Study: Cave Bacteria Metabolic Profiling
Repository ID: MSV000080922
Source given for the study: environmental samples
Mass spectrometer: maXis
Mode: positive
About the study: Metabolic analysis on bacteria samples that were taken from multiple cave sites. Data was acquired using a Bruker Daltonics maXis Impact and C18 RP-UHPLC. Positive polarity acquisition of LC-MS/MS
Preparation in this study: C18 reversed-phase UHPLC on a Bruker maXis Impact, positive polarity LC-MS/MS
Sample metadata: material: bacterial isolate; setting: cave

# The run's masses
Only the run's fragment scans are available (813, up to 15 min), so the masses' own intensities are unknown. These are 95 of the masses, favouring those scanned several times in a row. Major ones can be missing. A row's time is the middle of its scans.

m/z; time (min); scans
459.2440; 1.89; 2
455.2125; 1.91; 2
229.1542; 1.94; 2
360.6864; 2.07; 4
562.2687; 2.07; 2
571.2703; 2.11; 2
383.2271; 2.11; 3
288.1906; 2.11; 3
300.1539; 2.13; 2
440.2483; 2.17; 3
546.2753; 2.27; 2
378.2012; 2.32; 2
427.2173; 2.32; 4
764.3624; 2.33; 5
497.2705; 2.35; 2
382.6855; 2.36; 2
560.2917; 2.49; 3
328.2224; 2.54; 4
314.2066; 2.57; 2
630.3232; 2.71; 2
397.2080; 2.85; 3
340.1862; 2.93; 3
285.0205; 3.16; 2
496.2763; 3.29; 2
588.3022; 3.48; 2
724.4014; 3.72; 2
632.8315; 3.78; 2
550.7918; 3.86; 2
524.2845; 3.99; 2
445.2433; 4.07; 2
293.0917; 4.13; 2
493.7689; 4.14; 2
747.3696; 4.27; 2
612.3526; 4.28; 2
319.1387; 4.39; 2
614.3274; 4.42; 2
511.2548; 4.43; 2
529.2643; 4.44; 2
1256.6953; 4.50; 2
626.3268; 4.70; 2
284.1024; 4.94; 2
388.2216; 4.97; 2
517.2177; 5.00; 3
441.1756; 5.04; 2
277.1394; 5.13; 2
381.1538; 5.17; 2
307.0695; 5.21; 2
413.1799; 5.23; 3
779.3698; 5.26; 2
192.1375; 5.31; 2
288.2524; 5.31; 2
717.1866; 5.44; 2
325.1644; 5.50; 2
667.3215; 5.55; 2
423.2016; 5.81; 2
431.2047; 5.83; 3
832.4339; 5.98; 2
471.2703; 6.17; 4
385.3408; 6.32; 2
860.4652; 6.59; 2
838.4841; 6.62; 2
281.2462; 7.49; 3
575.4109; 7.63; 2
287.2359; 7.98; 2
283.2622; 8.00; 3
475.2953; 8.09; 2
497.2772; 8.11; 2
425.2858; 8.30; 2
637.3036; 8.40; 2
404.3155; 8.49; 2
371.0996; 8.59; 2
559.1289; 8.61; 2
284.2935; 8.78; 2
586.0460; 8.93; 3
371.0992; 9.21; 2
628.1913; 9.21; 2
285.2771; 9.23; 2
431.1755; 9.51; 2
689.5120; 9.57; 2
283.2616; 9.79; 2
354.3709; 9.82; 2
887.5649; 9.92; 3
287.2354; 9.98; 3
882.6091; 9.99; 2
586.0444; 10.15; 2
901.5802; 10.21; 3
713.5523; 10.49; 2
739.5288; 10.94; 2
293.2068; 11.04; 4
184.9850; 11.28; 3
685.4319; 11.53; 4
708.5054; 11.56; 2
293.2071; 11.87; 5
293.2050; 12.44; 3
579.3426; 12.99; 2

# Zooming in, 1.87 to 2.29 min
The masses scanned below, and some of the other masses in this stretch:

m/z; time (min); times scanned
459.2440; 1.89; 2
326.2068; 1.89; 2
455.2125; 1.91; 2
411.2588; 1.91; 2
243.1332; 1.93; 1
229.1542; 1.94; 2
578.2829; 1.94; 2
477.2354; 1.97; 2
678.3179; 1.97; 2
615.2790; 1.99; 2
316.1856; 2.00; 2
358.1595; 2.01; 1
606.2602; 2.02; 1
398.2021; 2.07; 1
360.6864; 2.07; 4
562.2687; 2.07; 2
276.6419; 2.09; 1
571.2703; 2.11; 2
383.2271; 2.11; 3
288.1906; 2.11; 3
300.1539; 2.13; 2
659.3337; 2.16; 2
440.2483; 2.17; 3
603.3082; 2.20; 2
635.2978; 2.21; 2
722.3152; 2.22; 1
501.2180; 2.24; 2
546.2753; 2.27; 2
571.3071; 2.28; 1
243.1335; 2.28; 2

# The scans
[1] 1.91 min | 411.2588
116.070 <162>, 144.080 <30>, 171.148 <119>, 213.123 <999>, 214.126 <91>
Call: [M+H]+ of C20H34N4O5; probably CC(C)C(N)C(=O)NC(C(=O)N1CCCC1C(=O)N1CCCC1C(=O)O)C(C)C or a near isomer. Class: Polypeptides.
Peak formulas, by exact mass: 213.123 C10H17N2O3+ loss of C10H18N2O2 | 171.148 C9H19N2O+ | 116.070 C5H10NO2+

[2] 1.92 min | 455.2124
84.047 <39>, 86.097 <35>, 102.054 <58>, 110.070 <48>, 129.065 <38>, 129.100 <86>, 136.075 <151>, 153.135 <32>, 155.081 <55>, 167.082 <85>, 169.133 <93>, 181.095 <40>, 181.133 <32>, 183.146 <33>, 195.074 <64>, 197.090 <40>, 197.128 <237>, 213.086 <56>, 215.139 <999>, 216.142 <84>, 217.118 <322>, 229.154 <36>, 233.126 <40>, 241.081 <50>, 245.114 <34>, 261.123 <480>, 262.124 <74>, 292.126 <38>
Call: C20H31N4O8+; most likely C20H30N4O8 as [M+H]+. No structure assigned.
Peak formulas, by exact mass: 261.123 C14H17N2O3+ loss of C6H14N2O5 | 217.118 C9H17N2O4+ | 215.139 C10H19N2O3+ | 213.086 C9H13N2O4+ | 197.128 C10H17N2O2+ | 195.074 C4H11N4O5+ | 169.133 C9H17N2O+ | 167.082 C8H11N2O2+ | 155.081 C7H11N2O2+ | 136.075 C8H10NO+ | 129.100 C6H13N2O+ | 110.070 C5H8N3+
Candidates for C20H30N4O8 [M+H]+, with the chance of each: 0.13 CC(C)C(NC(=O)C1CCCN1C(=O)C(CCC(=O)O)NC(=O)C1CCC(=O)N1)C(=O)O (in silico) | 0.87 something else

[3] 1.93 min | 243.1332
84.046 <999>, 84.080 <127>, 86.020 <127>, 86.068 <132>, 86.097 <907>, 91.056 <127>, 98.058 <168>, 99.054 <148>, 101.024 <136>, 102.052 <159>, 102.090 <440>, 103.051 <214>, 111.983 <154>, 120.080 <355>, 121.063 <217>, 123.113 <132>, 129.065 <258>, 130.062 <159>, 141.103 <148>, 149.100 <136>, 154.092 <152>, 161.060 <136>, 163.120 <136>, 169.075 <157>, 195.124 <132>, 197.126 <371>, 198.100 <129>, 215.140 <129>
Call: Ion formula probably C11H19N2O4+. Class: Carboxylic acids and derivatives.
Peak formulas, by exact mass: 215.140 C10H19N2O3+ loss of CO | 161.060 C10H9O2+ | 141.103 C7H13N2O+ loss of C4H6O3 | 129.065 C5H9N2O2+ loss of C6H10O2 | 121.063 C3H9N2O3+ loss of C8H10O | 120.080 C8H10N+ loss of C3H9NO4 | 103.051 C3H7N2O2+ loss of C8H12O2 | 102.090 C5H12NO+ loss of C6H7NO3 | 101.024 C4H5O3+ loss of C7H14N2O | 99.054 C4H7N2O+ loss of C7H12O3 | 91.056 C7H7+ loss of C4H12N2O4 | 86.097 C5H12N+ loss of C6H7NO4 | 84.080 C5H10N+ loss of C6H9NO4 | 84.046 C4H6NO+ loss of C7H13NO3
Candidates, with the chance of each: 0.06 CC(C)CC1NC(=O)C(CCC(=O)O)NC1=O as [M+H]+ | 0.06 Pyroglutamylleucine, CC(C)CC(NC(=O)C1CCC(=O)N1)C(=O)O as [M+H]+ | 0.04 gamma-Glu-Ile, CCC(C)C(NC(=O)CCC(N)C(=O)O)C(=O)O as [M+H-H2O]+ | 0.84 something else

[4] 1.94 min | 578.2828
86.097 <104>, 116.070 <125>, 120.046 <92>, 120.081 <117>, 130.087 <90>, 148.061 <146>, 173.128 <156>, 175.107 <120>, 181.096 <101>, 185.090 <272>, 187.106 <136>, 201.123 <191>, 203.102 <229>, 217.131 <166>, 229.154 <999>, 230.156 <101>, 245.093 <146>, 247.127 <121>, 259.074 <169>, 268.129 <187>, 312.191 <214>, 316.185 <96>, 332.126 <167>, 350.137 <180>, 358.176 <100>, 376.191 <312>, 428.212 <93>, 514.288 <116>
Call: C24H44N5O9S+; most likely C24H43N5O9S as [M+H]+. No structure assigned.
Peak formulas, by exact mass: 268.129 C12H18N3O4+ | 229.154 C11H21N2O3+ | 217.131 C8H17N4O3+ | 203.102 C8H15N2O4+ | 201.123 C9H17N2O3+ | 181.096 C9H13N2O2+ | 175.107 C7H15N2O3+ | 173.128 C8H17N2O2+ | 130.087 C6H12NO2+ | 120.081 C8H10N+ | 116.070 C5H10NO2+ | 86.097 C5H12N+

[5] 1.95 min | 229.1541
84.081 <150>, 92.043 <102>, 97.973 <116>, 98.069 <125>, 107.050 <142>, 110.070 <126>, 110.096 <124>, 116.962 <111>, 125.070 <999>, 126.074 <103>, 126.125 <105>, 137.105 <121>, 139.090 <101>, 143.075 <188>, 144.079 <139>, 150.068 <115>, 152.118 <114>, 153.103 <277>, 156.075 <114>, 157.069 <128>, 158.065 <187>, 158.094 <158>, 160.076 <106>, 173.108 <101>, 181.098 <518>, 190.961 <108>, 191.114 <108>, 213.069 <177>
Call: Ion formula probably C11H21N2O3+. This scan alone may not settle the call.
Peak formulas, by exact mass: 181.098 C9H13N2O2+ | 153.103 C8H13N2O+ loss of C3H8O2 | 125.070 C6H9N2O+ loss of C5H12O2 | 110.096 C7H12N+ loss of C4H9NO3 | 107.050 C7H7O+ | 84.081 C5H10N+ loss of C6H11NO3

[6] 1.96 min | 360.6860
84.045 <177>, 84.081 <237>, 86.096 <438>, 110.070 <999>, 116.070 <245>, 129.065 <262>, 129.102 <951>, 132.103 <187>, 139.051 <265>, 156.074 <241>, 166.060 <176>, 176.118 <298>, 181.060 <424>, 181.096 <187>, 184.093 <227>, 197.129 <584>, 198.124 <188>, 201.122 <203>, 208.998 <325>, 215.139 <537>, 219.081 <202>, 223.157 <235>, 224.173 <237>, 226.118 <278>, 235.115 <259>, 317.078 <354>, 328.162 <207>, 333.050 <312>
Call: Small ions: 116.070 C5H10NO2+, 86.096 C5H12N+, 84.081 C5H10N+. Often a marker: 86.096 (leucine or isoleucine immonium), 84.081 (lysine or pipecolate immonium); isomers are possible. No formula scored well. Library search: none.

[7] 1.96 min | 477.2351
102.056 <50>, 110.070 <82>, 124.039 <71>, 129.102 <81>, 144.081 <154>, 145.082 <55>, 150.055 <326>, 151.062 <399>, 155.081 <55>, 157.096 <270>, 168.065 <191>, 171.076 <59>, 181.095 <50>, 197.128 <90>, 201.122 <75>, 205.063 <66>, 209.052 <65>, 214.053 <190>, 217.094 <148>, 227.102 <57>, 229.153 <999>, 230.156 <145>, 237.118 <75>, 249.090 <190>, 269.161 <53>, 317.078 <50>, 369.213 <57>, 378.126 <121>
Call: C20H37N4O7S+; most likely C20H36N4O7S as [M+H]+. No structure assigned.
Peak formulas, by exact mass: 317.078 C12H17N2O6S+ loss of C8H20N2O | 229.153 C11H21N2O3+ | 227.102 C10H15N2O4+ | 217.094 C7H13N4O4+ | 214.053 C9H12NO3S+ | 209.052 C4H9N4O6+ | 201.122 C9H17N2O3+ | 197.128 C10H17N2O2+ | 171.076 C7H11N2O3+ | 168.065 C8H10NO3+ | 157.096 C7H13N2O2+ | 155.081 C7H11N2O2+ | 150.055 C8H8NO2+ | 144.081 C10H10N+ | 129.102 C6H13N2O+ | 124.039 C6H6NO2+ | 110.070 C5H8N3+ | 102.056 C4H8NO2+

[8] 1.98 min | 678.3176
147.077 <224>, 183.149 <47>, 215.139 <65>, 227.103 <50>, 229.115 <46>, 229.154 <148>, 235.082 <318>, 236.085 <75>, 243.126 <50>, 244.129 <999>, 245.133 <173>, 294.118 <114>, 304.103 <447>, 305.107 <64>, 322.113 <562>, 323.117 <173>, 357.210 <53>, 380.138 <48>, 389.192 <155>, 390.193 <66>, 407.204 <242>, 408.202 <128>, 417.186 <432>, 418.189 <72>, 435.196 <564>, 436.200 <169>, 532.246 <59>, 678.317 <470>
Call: Ion formula probably C29H44N9O10+.
Peak formulas, by exact mass: 678.317 precursor | 243.126 C13H15N4O+ | 215.139 C10H19N2O3+ | 183.149 C10H19N2O+ | 147.077 C5H11N2O3+

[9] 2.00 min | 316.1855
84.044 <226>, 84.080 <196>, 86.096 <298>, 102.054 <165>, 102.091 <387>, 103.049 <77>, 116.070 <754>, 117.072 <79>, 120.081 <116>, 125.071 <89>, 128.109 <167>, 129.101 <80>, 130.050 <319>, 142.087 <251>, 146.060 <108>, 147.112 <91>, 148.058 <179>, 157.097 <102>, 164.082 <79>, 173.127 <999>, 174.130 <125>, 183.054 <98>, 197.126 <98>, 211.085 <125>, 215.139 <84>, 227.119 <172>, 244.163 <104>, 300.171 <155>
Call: C14H26N3O5+; most likely C14H25N3O5 as [M+H]+. No structure assigned. This scan alone may not settle the call.
Peak formulas, by exact mass: 244.163 C11H22N3O3+ loss of C3H4O2 | 227.119 C14H15N2O+ | 215.139 C10H19N2O3+ loss of C4H7NO2 | 173.127 C8H17N2O2+ loss of C6H9NO3 | 164.082 C8H10N3O+ | 157.097 C7H13N2O2+ loss of C7H13NO3 | 147.112 C6H15N2O2+ loss of C8H11NO3 | 146.060 C9H8NO+ | 142.087 C7H12NO2+ loss of C7H14N2O3 | 130.050 C5H8NO3+ loss of C9H18N2O2 | 129.101 C6H13N2O+ loss of C8H13NO4 | 128.109 C7H14NO+ loss of C7H12N2O4 | 125.071 C6H9N2O+ loss of C8H17NO4 | 120.081 C8H10N+ loss of C6H16N2O5 | 116.070 C5H10NO2+ | 103.049 C3H7N2O2+ | 102.091 C5H12NO+ | 102.054 C4H8NO2+ | 86.096 C5H12N+ | 84.080 C5H10N+ | 84.044 C4H6NO+

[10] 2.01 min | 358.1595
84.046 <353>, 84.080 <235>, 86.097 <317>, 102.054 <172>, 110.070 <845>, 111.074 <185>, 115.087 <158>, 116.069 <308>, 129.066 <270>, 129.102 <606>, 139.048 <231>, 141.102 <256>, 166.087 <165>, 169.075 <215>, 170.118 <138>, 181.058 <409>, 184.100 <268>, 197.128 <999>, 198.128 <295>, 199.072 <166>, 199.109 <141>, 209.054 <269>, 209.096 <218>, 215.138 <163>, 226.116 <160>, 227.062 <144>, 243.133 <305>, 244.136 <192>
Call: Mass differences fit C5H8O4 to 226.116. Small ions: 116.069 C5H10NO2+, 115.087 C5H11N2O+, 102.054 C4H8NO2+, 86.097 C5H12N+, 84.080 C5H10N+, 84.046 C4H6NO+. Often a marker: 86.097 (leucine or isoleucine immonium), 84.080 (lysine or pipecolate immonium), 84.046 (glutamate or glutamine fragment); isomers are possible. Ranked ion formulas (unconfirmed): C15H24N3O7+ 0.10. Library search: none.

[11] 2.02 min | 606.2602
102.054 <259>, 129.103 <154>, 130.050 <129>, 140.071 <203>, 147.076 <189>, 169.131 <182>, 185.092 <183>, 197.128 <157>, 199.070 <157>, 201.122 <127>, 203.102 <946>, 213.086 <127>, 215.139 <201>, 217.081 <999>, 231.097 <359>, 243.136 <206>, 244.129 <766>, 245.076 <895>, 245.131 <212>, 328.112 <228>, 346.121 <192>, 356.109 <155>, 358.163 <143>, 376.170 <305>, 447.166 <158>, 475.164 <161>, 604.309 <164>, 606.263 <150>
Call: C24H40N5O13+; most likely C24H39N5O13 as [M+H]+. No structure assigned.
Peak formulas, by exact mass: 606.263 precursor | 475.164 C18H27N4O11+ loss of C6H13NO2 | 358.163 C15H24N3O7+ | 244.129 C10H18N3O4+ | 231.097 C9H15N2O5+ | 217.081 C8H13N2O5+ | 215.139 C10H19N2O3+ | 213.086 C9H13N2O4+ | 203.102 C8H15N2O4+ | 197.128 C10H17N2O2+ | 185.092 C8H13N2O3+ | 147.076 C5H11N2O3+ | 140.071 C7H10NO2+ | 130.050 C5H8NO3+ | 129.103 C6H13N2O+ | 102.054 C4H8NO2+

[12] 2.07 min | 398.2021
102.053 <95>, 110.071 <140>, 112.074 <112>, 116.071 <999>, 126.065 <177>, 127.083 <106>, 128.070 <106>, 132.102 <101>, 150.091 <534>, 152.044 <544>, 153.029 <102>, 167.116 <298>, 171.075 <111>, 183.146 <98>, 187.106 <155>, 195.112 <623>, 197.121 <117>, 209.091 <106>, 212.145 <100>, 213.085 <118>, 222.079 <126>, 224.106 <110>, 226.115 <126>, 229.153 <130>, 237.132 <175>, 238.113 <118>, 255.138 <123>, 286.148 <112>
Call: Small ions: 116.071 C5H10NO2+, 102.053 C4H8NO2+. No formula scored well. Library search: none.

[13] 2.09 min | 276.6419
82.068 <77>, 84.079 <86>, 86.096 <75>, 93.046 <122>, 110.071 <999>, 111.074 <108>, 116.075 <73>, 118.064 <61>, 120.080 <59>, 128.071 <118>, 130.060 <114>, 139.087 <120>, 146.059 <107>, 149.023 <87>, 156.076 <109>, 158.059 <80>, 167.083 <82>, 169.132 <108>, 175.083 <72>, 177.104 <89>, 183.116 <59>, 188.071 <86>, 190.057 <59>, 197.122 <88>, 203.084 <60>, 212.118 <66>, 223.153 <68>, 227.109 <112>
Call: No formula scored well. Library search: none.

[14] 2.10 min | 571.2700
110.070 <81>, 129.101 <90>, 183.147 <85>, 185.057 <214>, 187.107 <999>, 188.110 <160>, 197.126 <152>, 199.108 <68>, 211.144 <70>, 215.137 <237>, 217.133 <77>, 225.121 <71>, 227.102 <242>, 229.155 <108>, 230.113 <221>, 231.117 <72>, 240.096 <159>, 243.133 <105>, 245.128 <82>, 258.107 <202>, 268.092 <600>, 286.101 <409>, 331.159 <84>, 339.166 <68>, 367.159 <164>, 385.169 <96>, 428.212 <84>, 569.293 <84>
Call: C24H39N6O10+; most likely C24H38N6O10 as [M+H]+. No structure assigned. This scan alone may not settle the call.
Peak formulas, by exact mass: 245.128 C14H17N2O2+ | 230.113 C9H16N3O4+ | 229.155 C11H21N2O3+ | 225.121 C6H17N4O5+ | 217.133 C13H17N2O+ | 211.144 C11H19N2O2+ | 199.108 C9H15N2O3+ | 187.107 C8H15N2O3+ | 110.070 C5H8N3+

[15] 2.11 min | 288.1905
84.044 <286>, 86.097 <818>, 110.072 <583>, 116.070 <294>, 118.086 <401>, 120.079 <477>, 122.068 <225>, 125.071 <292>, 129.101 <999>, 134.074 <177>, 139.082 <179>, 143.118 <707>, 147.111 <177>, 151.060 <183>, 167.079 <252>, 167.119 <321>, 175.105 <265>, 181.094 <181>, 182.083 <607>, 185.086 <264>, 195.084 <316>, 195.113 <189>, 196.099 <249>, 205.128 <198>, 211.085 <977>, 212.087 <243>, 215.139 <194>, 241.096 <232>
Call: C13H26N3O4+; most likely C13H25N3O4 as [M+H]+. No structure assigned. This scan alone may not settle the call.
Peak formulas, by exact mass: 215.139 C10H19N2O3+ loss of C3H7NO | 196.099 C10H14NO3+ | 195.113 C10H15N2O2+ | 167.119 C9H15N2O+ loss of C4H11NO3 | 143.118 C7H15N2O+ loss of C6H11NO3 | 129.101 C6H13N2O+ loss of C7H13NO3 | 125.071 C6H9N2O+ loss of C7H17NO3 | 120.079 C8H10N+ | 118.086 C5H12NO2+ loss of C8H14N2O2 | 116.070 C5H10NO2+ loss of C8H16N2O2 | 110.072 C5H8N3+ loss of C8H18O4 | 86.097 C5H12N+ | 84.044 C4H6NO+
Candidates for C13H25N3O4 [M+H]+, with the chance of each: 0.17 Leu-Gly-Val, CC(C)CC(N)C(=O)NCC(=O)NC(C(=O)O)C(C)C | 0.11 Ile-Gly-Val, CCC(C)C(N)C(=O)NCC(=O)NC(C(=O)O)C(C)C | 0.72 something else

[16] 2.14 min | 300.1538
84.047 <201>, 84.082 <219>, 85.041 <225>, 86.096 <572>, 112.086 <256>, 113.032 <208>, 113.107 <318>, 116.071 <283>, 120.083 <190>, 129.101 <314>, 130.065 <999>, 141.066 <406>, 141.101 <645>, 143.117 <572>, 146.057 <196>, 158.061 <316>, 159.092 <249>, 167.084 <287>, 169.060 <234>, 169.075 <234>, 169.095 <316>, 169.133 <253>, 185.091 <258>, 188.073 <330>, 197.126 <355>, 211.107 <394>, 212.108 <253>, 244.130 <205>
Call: Small ions: 116.071 C5H10NO2+, 113.107 C6H13N2+, 86.096 C5H12N+, 85.041 C3H5N2O+, 84.082 C5H10N+. Often a marker: 86.096 (leucine or isoleucine immonium), 84.082 (lysine or pipecolate immonium); isomers are possible. Ranked ion formulas (unconfirmed): C12H19N7NaO+ 0.38. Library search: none.

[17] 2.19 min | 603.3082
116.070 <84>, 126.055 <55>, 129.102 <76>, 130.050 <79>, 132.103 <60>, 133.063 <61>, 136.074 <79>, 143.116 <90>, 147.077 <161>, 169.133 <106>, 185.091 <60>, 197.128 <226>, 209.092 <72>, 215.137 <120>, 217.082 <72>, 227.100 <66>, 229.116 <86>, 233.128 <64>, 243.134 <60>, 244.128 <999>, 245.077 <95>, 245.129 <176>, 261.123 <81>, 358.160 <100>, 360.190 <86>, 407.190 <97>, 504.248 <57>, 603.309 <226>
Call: [M+H]+ of C29H42N6O8; a weak lead is CC(C)C(N)C(=O)N1CCCC1C(=O)NC(Cc1ccc(O)cc1)C(=O)N1CCCC1C(=O)NC(CCC(N)=O)C(=O)O or something close to it. Class: Polypeptides. This scan alone may not settle the call.
Peak formulas, by exact mass: 603.309 precursor | 504.248 C24H34N5O7+ loss of C5H9NO | 358.160 C15H24N3O7+ | 261.123 C14H17N2O3+ | 244.128 C10H18N3O4+ | 233.128 C13H17N2O2+ | 209.092 C10H13N2O3+ | 197.128 C10H17N2O2+ | 185.091 C8H13N2O3+ | 169.133 C9H17N2O+ | 147.077 C5H11N2O3+ | 132.103 C6H14NO2+ | 130.050 C5H8NO3+ | 129.102 C6H13N2O+ | 126.055 C6H8NO2+ | 116.070 C5H10NO2+

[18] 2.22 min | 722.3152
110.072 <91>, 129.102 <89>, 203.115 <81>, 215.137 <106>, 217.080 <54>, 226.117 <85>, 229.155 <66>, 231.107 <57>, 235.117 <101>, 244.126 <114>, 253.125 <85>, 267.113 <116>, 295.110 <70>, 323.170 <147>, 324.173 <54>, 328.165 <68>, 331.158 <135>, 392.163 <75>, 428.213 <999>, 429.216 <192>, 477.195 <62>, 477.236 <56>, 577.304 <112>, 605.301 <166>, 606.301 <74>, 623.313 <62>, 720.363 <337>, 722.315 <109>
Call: C32H48N7O10S+; most likely C32H47N7O10S as [M+H]+. No structure assigned. This scan alone may not settle the call.
Peak formulas, by exact mass: 722.315 precursor | 244.126 C5H18N5O6+ | 229.155 C11H21N2O3+ | 203.115 C7H15N4O3+ | 129.102 C6H13N2O+ | 110.072 C5H8N3+
Candidates for C32H47N7O10S [M+H]+, with the chance of each: 0.14 CS(=O)CCC(N)C(=O)NC(Cc1ccccc1)C(=O)N1CCCC1C(=O)N1CCCC1C(=O)NC(CCC(N)=O)C(=O)NC(CO)C(=O)O (in silico) | 0.86 something else

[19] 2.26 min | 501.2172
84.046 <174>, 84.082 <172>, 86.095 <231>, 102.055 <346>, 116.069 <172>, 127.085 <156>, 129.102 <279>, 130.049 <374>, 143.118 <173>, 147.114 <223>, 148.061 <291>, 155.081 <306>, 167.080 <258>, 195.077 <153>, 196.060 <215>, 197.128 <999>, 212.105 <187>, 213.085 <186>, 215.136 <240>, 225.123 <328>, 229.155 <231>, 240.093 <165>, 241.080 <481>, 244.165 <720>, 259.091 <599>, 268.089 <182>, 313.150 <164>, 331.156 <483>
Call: Small ions: 116.069 C5H10NO2+, 102.055 C4H8NO2+, 86.095 C5H12N+, 84.082 C5H10N+. Often a marker: 86.095 (leucine or isoleucine immonium), 84.082 (lysine or pipecolate immonium); isomers are possible. No formula scored well. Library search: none.

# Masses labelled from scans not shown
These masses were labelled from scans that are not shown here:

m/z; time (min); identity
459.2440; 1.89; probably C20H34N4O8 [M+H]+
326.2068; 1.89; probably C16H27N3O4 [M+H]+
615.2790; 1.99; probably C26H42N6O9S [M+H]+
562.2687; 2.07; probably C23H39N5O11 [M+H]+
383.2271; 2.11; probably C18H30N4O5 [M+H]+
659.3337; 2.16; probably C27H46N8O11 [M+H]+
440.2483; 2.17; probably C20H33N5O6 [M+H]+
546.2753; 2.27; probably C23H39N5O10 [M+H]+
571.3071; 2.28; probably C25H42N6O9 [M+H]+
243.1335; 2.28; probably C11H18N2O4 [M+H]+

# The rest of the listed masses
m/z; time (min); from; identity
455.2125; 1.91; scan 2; probably C20H30N4O8 [M+H]+
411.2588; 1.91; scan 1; likely CC(C)C(N)C(=O)NC(C(=O)N1CCCC1C(=O)N1CCCC1C(=O)O)C(C)C or an isomer, C20H34N4O5 [M+H]+
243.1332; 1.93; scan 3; tentatively C11H19N2O4+
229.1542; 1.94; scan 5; tentatively C11H21N2O3+
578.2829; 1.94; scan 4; probably C24H43N5O9S [M+H]+
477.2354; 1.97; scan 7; probably C20H36N4O7S [M+H]+
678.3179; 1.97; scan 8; tentatively C29H44N9O10+
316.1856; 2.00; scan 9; probably C14H25N3O5 [M+H]+
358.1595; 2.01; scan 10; unknown
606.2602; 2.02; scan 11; probably C24H39N5O13 [M+H]+
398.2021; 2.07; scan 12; unknown
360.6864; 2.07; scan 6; unknown
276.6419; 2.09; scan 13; unknown
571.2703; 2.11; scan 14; probably C24H38N6O10 [M+H]+
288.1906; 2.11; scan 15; probably C13H25N3O4 [M+H]+
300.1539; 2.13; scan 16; unknown
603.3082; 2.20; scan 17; tentatively CC(C)C(N)C(=O)N1CCCC1C(=O)NC(Cc1ccc(O)cc1)C(=O)N1CCCC1C(=O)NC(CCC(N)=O)C(=O)O or an isomer, C29H42N6O8 [M+H]+
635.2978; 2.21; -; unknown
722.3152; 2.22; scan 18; probably C32H47N7O10S [M+H]+
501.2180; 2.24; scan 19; unknown